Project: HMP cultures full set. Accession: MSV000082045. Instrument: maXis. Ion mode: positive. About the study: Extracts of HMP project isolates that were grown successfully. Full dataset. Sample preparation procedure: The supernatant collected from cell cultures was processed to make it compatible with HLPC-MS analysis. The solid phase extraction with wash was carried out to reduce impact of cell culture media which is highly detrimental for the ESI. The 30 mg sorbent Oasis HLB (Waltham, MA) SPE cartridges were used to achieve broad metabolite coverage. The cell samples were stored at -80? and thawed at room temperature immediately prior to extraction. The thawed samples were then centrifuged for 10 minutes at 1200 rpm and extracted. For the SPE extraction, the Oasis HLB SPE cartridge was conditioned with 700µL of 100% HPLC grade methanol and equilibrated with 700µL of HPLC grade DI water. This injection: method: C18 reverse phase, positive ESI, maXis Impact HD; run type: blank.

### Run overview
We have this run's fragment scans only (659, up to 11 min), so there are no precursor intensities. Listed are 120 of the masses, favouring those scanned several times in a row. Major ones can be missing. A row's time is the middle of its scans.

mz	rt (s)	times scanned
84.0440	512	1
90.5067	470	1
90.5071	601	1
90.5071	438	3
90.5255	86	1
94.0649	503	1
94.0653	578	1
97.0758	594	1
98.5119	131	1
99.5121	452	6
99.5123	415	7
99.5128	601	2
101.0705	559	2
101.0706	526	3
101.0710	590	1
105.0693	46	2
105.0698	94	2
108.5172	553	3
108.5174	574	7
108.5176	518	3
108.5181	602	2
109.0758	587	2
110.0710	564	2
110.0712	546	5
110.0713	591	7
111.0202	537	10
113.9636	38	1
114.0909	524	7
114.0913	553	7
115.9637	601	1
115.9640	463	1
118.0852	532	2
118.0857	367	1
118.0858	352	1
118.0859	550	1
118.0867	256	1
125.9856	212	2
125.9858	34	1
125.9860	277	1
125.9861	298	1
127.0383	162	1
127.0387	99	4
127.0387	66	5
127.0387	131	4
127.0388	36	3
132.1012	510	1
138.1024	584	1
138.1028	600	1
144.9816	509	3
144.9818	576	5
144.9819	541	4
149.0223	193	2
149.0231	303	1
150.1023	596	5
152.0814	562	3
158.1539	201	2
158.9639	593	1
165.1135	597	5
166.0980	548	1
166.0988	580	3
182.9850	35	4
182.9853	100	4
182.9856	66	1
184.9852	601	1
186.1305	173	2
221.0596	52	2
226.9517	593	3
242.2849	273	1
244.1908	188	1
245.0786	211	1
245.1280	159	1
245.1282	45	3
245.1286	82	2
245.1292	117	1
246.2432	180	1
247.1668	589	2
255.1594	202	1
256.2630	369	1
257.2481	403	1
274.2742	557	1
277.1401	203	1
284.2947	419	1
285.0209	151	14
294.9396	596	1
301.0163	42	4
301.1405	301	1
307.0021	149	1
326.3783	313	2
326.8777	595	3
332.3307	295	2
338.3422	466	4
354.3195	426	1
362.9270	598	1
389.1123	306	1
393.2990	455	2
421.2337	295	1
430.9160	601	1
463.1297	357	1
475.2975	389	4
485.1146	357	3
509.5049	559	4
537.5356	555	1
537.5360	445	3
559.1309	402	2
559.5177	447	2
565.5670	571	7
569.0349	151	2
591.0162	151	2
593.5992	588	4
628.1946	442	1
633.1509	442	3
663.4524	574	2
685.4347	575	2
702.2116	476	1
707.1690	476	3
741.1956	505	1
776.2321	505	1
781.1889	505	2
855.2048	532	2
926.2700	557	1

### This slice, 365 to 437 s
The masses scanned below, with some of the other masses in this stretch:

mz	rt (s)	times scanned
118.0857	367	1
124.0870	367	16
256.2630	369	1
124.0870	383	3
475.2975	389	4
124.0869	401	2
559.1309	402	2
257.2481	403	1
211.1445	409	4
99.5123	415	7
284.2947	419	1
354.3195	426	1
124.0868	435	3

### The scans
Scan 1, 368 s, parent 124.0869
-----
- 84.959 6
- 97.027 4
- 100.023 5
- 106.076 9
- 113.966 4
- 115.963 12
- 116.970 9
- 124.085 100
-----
Reads as inorganic or metal-containing ion.

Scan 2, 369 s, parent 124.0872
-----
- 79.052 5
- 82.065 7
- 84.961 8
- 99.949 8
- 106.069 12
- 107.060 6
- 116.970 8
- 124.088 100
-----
C6H10N3+; most likely C6H9N3 as [M+H]+. No structure assigned.

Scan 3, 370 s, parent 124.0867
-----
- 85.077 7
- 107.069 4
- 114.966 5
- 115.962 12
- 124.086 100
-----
Ion formula probably C6H10N3+.

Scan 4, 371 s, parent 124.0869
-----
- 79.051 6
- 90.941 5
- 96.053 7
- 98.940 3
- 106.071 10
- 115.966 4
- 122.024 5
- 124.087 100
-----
Ion formula probably C6H10N3+. This scan alone may not settle the call.

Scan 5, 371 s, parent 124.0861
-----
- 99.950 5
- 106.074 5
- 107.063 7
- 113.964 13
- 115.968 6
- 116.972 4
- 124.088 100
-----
Composition C6H10N3+; not identified further. This scan alone may not settle the call.

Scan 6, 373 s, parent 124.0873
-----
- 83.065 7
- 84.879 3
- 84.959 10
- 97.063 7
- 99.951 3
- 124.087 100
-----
Ion formula probably C6H10N3+. This scan alone may not settle the call.

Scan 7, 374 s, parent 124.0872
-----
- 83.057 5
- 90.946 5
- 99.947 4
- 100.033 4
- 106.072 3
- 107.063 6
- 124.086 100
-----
C6H10N3+; most likely C6H9N3 as [M+H]+. No structure assigned.

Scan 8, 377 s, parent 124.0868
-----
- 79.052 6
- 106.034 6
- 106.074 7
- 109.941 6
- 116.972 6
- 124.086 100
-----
Ion formula probably C6H10N3+.

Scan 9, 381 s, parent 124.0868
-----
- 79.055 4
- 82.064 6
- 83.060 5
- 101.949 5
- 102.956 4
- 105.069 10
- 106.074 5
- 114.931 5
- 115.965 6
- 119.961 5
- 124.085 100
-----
Ion formula probably C6H10N3+.

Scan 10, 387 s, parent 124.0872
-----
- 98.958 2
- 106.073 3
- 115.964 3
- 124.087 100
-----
Composition C6H10N3+; not identified further. This scan alone may not settle the call.

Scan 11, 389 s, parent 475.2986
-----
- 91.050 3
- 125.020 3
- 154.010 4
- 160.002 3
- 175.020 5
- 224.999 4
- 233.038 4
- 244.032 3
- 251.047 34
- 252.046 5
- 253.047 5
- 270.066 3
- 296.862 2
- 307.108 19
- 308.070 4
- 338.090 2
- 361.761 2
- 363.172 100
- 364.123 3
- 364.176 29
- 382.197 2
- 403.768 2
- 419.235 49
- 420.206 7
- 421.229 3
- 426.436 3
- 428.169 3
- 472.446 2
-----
C28H44O4P+; most likely C28H43O4P as [M+H]+. No structure assigned.
Assigned peaks: 307.108 C16H20O4P+ | 363.172 C20H28O4P+ | 419.235 C24H36O4P+

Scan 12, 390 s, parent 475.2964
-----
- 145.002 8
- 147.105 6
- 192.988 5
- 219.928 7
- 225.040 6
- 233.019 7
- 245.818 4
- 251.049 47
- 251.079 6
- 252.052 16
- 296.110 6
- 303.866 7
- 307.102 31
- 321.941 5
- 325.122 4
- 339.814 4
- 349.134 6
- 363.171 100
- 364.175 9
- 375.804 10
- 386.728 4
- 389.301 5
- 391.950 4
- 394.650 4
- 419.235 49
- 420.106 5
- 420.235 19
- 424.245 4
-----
[M+H]+ of C28H43O4P; best candidate, uncertain: bis(2,4-ditert-butylphenyl) hydrogen phosphate, CC(C)(C)c1ccc(OP(=O)(O)Oc2ccc(C(C)(C)C)cc2C(C)(C)C)c(C(C)(C)C)c1. This scan alone may not settle the call.
Ranked candidates for C28H43O4P [M+H]+: bis(2,4-ditert-butylphenyl) hydrogen phosphate, CC(C)(C)c1ccc(OP(=O)(O)Oc2ccc(C(C)(C)C)cc2C(C)(C)C)c(C(C)(C)C)c1 (53%) | bis(3,5-ditert-butylphenyl) hydrogen phosphate, CC(C)(C)c1cc(OP(=O)(O)Oc2cc(C(C)(C)C)cc(C(C)(C)C)c2)cc(C(C)(C)C)c1 (3%) | something else (44%)
Assigned peaks: 363.171 C20H28O4P+ | 419.235 C24H36O4P+

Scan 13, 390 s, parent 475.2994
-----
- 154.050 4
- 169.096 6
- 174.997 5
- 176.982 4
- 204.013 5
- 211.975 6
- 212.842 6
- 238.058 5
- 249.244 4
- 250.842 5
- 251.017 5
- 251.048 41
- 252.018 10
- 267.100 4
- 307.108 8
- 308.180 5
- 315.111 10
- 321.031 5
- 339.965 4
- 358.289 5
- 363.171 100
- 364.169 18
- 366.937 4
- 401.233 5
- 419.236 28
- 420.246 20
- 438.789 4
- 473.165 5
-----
[M+H]+ of C28H43O4P; best candidate, uncertain: bis(2,4-ditert-butylphenyl) hydrogen phosphate, CC(C)(C)c1ccc(OP(=O)(O)Oc2ccc(C(C)(C)C)cc2C(C)(C)C)c(C(C)(C)C)c1. This scan alone may not settle the call.
Ranked candidates for C28H43O4P [M+H]+: bis(2,4-ditert-butylphenyl) hydrogen phosphate, CC(C)(C)c1ccc(OP(=O)(O)Oc2ccc(C(C)(C)C)cc2C(C)(C)C)c(C(C)(C)C)c1 (52%) | bis(3,5-ditert-butylphenyl) hydrogen phosphate, CC(C)(C)c1cc(OP(=O)(O)Oc2cc(C(C)(C)C)cc(C(C)(C)C)c2)cc(C(C)(C)C)c1 (3%) | something else (45%)
Assigned peaks: 307.108 C16H20O4P+ | 363.171 C20H28O4P+ | 419.236 C24H36O4P+

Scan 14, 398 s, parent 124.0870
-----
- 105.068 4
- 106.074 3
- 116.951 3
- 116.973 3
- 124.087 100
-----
C6H10N3+; most likely C6H9N3 as [M+H]+. No structure assigned.

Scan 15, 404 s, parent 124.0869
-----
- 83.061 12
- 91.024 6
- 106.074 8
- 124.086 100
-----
Composition C6H10N3+; not identified further.

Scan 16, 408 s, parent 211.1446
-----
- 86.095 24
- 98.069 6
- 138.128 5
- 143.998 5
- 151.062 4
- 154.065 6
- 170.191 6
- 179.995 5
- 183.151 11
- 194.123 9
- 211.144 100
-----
C11H19N2O2+; most likely C11H18N2O2 as [M+H]+. No structure assigned.

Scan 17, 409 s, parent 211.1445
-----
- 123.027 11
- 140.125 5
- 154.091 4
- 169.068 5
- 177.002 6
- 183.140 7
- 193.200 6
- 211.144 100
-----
Ion formula probably C11H19N2O2+. This scan alone may not settle the call.

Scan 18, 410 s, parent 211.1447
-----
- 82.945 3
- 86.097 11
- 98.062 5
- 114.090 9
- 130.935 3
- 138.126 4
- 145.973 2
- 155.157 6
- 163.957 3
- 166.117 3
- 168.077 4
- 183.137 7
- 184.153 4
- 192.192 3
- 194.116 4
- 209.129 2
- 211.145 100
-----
Tentatively Cyclo(proline-leucine), CC(C)CC1NC(=O)C2CCCN2C1=O or a related isomer (C11H18N2O2, [M+H]+).

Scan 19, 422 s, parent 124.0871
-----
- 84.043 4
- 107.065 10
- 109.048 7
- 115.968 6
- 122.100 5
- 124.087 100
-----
Composition C6H10N3+; not identified further. This scan alone may not settle the call.

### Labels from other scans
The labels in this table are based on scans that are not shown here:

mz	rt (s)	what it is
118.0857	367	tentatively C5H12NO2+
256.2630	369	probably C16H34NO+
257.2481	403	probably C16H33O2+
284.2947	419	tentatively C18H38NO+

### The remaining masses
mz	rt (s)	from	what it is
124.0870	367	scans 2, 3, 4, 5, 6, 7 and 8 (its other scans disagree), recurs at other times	probably C6H9N3 [M+H]+ (perhaps background, or a peak's tail)
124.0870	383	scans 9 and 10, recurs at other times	tentatively C6H10N3+ (perhaps background, or a peak's tail)
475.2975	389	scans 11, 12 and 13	tentatively bis(2,4-ditert-butylphenyl) hydrogen phosphate, C28H43O4P [M+H]+, usually a lab contaminant
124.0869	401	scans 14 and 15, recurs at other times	probably C6H9N3 [M+H]+ (perhaps background, or a peak's tail)
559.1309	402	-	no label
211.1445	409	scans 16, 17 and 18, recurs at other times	tentatively Cyclo(proline-leucine) or an isomer, C11H18N2O2 [M+H]+ (perhaps background, or a peak's tail)
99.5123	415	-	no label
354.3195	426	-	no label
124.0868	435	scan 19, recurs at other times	probably C6H10N3+ (perhaps background, or a peak's tail)